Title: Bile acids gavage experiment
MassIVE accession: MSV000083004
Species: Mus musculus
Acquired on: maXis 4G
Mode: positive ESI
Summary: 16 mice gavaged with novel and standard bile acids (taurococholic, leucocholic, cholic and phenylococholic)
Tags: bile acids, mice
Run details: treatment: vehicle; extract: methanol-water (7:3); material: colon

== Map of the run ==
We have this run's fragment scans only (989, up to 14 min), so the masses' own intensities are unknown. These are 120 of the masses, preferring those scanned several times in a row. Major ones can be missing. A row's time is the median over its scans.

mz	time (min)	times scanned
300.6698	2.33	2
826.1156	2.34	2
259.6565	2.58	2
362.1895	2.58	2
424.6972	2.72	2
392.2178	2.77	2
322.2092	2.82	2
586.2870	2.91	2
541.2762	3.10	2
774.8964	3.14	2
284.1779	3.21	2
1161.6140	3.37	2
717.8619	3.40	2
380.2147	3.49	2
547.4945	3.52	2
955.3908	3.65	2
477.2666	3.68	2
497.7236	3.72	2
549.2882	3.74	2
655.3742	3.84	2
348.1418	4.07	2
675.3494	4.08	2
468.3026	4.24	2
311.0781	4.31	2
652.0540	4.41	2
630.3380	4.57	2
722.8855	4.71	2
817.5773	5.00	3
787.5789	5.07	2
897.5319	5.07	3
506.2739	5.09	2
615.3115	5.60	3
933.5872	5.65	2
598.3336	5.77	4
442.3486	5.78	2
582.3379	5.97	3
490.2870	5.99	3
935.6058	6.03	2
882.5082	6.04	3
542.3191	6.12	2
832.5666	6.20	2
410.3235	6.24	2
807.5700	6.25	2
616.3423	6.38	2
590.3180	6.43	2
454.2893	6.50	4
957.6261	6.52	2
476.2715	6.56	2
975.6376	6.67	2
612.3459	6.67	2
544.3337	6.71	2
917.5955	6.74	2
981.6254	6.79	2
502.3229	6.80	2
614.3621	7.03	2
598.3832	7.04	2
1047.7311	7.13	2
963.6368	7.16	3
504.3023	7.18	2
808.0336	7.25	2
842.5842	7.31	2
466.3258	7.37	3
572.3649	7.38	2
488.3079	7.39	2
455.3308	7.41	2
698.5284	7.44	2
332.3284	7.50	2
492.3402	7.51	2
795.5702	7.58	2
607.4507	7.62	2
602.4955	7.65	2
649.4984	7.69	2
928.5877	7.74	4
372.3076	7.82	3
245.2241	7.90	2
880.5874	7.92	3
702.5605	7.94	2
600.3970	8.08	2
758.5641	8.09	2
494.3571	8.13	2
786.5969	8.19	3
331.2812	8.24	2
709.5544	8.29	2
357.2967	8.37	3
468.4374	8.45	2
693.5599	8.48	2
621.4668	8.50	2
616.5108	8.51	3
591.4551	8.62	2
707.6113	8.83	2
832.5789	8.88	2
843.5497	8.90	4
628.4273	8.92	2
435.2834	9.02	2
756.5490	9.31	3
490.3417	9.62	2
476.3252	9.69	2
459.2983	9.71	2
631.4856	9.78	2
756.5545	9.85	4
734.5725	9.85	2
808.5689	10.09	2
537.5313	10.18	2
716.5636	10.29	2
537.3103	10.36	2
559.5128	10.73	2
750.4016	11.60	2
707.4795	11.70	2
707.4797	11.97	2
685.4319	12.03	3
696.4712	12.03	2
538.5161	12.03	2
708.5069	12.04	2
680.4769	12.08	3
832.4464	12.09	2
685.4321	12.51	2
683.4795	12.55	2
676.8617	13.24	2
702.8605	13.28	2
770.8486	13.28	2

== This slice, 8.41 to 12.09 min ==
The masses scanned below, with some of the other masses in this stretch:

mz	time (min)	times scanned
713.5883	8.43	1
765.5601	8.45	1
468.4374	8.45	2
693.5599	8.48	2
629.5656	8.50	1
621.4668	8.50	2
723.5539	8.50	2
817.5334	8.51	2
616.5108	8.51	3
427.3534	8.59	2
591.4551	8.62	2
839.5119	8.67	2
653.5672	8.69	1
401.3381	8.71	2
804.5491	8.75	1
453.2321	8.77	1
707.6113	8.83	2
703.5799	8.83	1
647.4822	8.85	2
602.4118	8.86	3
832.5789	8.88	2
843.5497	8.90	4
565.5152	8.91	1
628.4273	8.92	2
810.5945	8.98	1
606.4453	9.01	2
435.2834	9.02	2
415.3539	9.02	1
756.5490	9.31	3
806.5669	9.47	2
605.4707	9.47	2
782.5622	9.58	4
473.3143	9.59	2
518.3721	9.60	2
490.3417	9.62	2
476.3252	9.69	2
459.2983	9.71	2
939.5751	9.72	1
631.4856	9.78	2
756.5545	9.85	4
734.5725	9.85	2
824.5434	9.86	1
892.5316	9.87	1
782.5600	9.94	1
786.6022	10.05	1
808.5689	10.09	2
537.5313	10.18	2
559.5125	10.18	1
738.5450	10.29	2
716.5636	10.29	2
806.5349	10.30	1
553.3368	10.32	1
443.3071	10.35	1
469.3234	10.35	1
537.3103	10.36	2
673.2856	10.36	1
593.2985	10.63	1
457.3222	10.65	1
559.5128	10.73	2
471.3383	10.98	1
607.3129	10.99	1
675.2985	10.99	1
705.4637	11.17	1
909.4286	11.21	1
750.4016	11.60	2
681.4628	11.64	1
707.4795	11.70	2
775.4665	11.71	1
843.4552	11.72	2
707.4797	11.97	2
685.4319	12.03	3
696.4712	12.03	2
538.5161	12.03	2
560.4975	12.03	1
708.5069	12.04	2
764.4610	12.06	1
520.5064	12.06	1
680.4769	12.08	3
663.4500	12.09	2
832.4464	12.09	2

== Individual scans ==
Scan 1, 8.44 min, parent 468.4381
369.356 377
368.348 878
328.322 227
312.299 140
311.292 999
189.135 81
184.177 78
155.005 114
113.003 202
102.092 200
The ion is C29H58NO3+. This scan alone may not settle the call.

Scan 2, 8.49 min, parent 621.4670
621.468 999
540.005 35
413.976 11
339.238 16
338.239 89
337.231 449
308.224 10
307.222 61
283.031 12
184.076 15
Tentative composition C35H66NaO7+. This scan alone may not settle the call.

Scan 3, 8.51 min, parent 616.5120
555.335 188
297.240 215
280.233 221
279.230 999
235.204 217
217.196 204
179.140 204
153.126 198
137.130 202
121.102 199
Tentative composition C35H70NO7+. This scan alone may not settle the call.

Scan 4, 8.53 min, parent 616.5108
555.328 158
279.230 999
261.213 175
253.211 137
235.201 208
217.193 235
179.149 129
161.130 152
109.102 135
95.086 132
Tentative composition C35H70NO7+.

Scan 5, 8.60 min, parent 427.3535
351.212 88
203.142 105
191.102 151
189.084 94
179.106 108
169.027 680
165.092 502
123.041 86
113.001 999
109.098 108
The ion is C29H47O2+. This scan alone may not settle the call.

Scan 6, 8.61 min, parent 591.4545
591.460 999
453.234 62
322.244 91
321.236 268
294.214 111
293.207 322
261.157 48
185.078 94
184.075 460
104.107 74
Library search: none. No formula scored well. Small ions: 104.107 C5H14NO+. Commonly read as 104.107 (choline), though other structures fit.

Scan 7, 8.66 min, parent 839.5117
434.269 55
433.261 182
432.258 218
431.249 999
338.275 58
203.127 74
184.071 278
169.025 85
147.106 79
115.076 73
Tentative composition C42H77N2NaO11P+. This ion alone may not settle the call.

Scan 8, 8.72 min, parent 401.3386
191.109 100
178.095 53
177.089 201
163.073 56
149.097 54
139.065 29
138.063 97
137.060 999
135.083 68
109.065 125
Tentative composition C27H45O2+. Confidence 0.89. Likely class: Prenol lipids. This scan alone may not settle the call.
Annotated peaks:
  137.060 = C8H9O2+
  109.065 = C7H9O+
Ranked candidates for C27H44O2 [M+H]+:
  CC(=CCCC1(C)CCc2cc(O)cc(C)c2O1)CCCC(C)CCCC(C)C (0.27)
  none of these (0.73)

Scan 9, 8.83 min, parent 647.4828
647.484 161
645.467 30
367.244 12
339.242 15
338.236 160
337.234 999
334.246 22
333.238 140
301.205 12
Tentative composition C37H68NaO7+. This ion alone may not settle the call. Confidence 0.68.
Annotated peaks:
  647.484 = precursor
  337.234 = C18H34NaO4+

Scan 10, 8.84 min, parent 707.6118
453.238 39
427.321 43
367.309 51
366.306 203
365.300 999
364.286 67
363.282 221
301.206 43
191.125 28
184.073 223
The ion is C42H84NaO6+. This scan alone may not settle the call.

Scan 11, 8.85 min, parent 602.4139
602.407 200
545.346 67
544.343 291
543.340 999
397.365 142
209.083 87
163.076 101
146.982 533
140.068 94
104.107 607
Tentative composition C32H61NO7P+.

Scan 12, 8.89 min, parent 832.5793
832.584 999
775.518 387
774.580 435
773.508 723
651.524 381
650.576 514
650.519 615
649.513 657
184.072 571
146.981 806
Likely the lipid PC O-38:5;O (C46H84NO8P, [M+Na]+). This scan alone may not settle the call. Confidence 0.71.
Annotated peaks:
  832.584 = precursor
  773.508 = C43H75NaO8P+ loss of C3H9N
  146.981 = C2H5NaO4P+

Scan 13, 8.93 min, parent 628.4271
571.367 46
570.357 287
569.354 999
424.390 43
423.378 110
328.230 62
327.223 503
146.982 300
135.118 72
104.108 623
Tentative composition C32H64NNaO7P+. This scan alone may not settle the call.

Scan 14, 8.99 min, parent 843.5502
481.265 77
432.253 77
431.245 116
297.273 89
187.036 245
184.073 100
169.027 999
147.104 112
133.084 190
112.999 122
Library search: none. No formula scored well.

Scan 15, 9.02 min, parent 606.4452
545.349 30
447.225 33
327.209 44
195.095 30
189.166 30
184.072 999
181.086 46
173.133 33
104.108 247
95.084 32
LPC 24:1, C32H64NO7P, [M+H]+; lysophosphatidylcholine by its class-specific fragments.
Annotated peaks:
  327.209 = C18H32O3P+
  181.086 = C10H13O3+

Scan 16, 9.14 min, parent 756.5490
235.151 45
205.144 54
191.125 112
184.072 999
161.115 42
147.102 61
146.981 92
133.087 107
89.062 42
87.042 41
Tentative composition C42H79NO8P+. Confidence 0.89. Likely class: Glycerophospholipids.
Annotated peaks:
  205.144 = C10H21O4+
  147.102 = C7H15O3+

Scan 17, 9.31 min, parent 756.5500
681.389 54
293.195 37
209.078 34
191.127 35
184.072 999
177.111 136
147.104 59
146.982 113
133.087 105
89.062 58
Tentative composition C42H79NO8P+.

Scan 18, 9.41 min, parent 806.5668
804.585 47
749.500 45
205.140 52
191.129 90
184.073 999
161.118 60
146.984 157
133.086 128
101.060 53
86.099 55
C46H81NO8P+; most likely C46H80NO8P as [M+H]+. No structure assigned. Confidence 0.85. Likely class: Glycerophospholipids. This scan alone may not settle the call.
Annotated peaks:
  191.129 = C9H19O4+
  184.073 = C5H15NO4P+
  161.118 = C8H17O3+
  146.984 = C4H4O4P+
  101.060 = C5H9O2+

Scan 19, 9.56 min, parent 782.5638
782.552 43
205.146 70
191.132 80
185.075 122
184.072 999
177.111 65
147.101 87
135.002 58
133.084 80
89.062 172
Tentative composition C44H81NO8P+.

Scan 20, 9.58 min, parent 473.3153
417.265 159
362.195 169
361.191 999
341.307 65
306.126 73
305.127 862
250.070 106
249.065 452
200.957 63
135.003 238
Tentative composition C29H46O3P+. This ion alone may not settle the call. Much of the strong signal is not assigned to this ion.

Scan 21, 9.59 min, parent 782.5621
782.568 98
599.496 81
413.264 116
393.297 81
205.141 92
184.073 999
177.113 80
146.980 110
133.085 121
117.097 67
Likely the lipid PC 36:4 (C44H80NO8P, [M+H]+). Confidence 0.76.
Annotated peaks:
  782.568 = precursor
  413.264 = C19H42O7P+
  184.073 = C5H15NO4P+

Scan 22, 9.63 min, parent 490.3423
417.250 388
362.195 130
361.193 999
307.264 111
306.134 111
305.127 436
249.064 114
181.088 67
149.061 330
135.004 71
Tentative composition C29H49NO3P+. This scan alone may not settle the call. Confidence 0.74.
Annotated peaks:
  361.193 = C21H30O3P+

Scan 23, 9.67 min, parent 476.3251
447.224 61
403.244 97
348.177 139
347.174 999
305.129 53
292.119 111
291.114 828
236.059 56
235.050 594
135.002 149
The ion is C28H47NO3P+. This scan alone may not settle the call.

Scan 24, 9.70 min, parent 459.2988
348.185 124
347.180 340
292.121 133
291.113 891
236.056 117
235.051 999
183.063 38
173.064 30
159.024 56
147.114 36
Tentative composition C28H44O3P+. This ion alone may not settle the call.

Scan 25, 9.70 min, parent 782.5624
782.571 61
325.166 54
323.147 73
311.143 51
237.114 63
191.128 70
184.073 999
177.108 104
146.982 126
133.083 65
Likely the lipid PC 36:4 (C44H80NO8P, [M+H]+). Confidence 0.76.
Annotated peaks:
  782.571 = precursor
  311.143 = C23H19O+
  191.128 = C9H19O4+
  184.073 = C5H15NO4P+

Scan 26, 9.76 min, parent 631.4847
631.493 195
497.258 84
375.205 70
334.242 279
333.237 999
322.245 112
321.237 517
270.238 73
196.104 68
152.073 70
Tentative composition C37H68NaO6+. This scan alone may not settle the call.

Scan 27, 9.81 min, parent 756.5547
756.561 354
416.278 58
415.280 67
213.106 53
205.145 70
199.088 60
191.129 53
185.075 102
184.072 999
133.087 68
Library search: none. No formula scored well. Small ions: 133.087 C6H13O3+.

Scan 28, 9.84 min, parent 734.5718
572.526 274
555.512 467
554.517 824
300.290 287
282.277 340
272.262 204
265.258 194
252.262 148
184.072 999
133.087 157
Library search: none. No formula scored well. Neutral losses: C6H10O5 to 572.526.

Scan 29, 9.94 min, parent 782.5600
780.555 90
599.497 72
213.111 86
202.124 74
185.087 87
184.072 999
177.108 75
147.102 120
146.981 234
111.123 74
Tentative composition C42H82NNaO8P+. Confidence 0.84.
Annotated peaks:
  213.111 = C11H17O4+
  202.124 = C13H16NO+
  147.102 = C7H15O3+

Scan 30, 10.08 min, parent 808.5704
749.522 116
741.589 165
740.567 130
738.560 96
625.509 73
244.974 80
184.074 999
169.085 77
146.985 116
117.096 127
Tentative composition C46H81NO8P+. The selected precursor is its M+2 isotope peak. Confidence 0.62.

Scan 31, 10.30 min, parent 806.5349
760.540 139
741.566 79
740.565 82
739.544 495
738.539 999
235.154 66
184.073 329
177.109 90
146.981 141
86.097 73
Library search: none. No formula scored well. Small ions: 86.097 C5H12N+.

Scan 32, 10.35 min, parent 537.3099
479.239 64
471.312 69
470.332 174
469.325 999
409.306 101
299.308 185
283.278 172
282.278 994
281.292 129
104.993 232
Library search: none. Tentative formulas, best first: C26H46N2NaO8+, score 0.10.

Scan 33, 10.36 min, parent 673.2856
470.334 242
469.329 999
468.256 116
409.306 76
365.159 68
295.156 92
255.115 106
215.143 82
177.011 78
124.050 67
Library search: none. No formula scored well. Small ions: 124.050 C5H6N3O+.

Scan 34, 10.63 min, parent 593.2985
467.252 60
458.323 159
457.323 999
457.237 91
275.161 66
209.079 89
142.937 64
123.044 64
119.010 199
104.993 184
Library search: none. No formula scored well. Small ions: 123.044 C7H7O2+.

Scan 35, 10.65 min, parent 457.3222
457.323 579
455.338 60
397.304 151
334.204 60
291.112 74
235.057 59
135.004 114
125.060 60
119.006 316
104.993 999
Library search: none. No formula scored well. Neutral losses: C2H4O2 to 397.304. Small ions: 125.060 C7H9O2+.

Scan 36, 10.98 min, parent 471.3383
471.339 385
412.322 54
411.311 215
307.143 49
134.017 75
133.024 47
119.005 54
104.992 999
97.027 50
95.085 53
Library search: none. Tentative formulas, best first: C25H47N2O6+, score 0.11. Small ions: 95.085 C7H11+.

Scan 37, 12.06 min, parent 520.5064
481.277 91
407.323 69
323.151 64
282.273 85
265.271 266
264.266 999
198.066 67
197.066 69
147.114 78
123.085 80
The ion is C34H66NO2+. Much of the strong signal is not assigned to this ion.

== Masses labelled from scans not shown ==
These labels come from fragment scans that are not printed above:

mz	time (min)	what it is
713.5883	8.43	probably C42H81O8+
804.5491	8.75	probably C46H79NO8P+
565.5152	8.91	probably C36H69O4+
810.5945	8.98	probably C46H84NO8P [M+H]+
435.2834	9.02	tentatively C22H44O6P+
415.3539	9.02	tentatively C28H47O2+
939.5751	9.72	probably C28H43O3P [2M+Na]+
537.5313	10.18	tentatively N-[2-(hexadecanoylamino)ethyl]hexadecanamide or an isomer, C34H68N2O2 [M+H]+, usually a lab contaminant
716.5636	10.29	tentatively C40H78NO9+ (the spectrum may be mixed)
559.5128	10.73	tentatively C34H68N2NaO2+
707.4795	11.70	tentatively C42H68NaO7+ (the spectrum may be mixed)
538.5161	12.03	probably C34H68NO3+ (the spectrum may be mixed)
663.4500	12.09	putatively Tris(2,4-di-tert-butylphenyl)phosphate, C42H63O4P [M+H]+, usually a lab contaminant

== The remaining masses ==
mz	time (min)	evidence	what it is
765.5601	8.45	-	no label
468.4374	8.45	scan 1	probably C29H58NO3+
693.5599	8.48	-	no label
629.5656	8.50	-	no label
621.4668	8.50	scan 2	tentatively C35H66NaO7+
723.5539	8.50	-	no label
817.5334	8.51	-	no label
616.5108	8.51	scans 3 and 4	tentatively C35H70NO7+
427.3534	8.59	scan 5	probably C29H47O2+
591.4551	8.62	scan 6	no label
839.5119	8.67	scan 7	tentatively C42H77N2NaO11P+
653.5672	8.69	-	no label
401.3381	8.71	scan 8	tentatively C27H45O2+
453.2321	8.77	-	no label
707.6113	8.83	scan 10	probably C42H84NaO6+
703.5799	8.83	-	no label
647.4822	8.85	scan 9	tentatively C37H68NaO7+
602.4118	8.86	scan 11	tentatively C32H61NO7P+
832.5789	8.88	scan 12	likely PC O-38:5;O, C46H84NO8P [M+Na]+
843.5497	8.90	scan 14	no label
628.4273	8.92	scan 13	tentatively C32H64NNaO7P+
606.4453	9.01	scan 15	LPC 24:1, C32H64NO7P [M+H]+
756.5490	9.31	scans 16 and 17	tentatively C42H79NO8P+
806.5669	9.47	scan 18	probably C46H80NO8P [M+H]+
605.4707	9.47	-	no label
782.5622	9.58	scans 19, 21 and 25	likely PC 36:4, C44H80NO8P [M+H]+
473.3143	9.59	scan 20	tentatively C29H46O3P+ (the spectrum may be mixed)
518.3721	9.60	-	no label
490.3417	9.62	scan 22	tentatively C29H49NO3P+
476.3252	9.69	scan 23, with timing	probably [M+NH4]+ of the molecule that gives 939.5751 (C28H43O3P)
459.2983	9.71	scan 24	tentatively C28H44O3P+
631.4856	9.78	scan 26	tentatively C37H68NaO6+
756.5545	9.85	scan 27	no label
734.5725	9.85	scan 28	no label
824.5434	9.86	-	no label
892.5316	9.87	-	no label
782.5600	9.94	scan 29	tentatively C42H82NNaO8P+
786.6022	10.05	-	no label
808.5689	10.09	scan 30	perhaps an isotope peak of C46H81NO8P+
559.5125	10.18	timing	probably [M+Na]+ of the molecule that gives 537.5313 (tentatively N-[2-(hexadecanoylamino)ethyl]hexadecanamide or an isomer), usually a lab contaminant
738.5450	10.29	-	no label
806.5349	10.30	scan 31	no label
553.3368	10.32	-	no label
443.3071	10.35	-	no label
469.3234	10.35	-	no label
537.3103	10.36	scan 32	no label
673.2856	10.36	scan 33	no label
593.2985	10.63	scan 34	no label
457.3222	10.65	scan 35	no label
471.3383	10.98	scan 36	no label
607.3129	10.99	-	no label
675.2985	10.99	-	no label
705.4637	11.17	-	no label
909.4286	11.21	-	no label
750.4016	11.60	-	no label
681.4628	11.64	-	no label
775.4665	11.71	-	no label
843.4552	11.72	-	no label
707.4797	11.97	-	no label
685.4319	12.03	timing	probably [M+Na]+ of the molecule that gives 663.4500 (putatively Tris(2,4-di-tert-butylphenyl)phosphate), usually a lab contaminant
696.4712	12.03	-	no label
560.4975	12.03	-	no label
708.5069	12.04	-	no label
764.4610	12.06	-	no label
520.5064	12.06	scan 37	probably C34H66NO2+ (the spectrum may be mixed)
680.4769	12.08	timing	probably [M+NH4]+ of the molecule that gives 663.4500 (putatively Tris(2,4-di-tert-butylphenyl)phosphate), usually a lab contaminant
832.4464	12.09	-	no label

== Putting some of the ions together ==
- At 9.72 min, 2 masses probably come from one molecule, C28H43O3P: 939.5751 [2M+Na]+ and 476.3252 [M+NH4]+.
- At 10.18 min, 2 masses probably come from one molecule, tentatively N-[2-(hexadecanoylamino)ethyl]hexadecanamide or an isomer (C34H68N2O2), usually a lab contaminant: 537.5313 [M+H]+ and 559.5125 [M+Na]+.
- At 12.09 min, 3 masses probably come from one molecule, putatively Tris(2,4-di-tert-butylphenyl)phosphate (C42H63O4P), usually a lab contaminant: 663.4500 [M+H]+, 685.4319 [M+Na]+ and 680.4769 [M+NH4]+.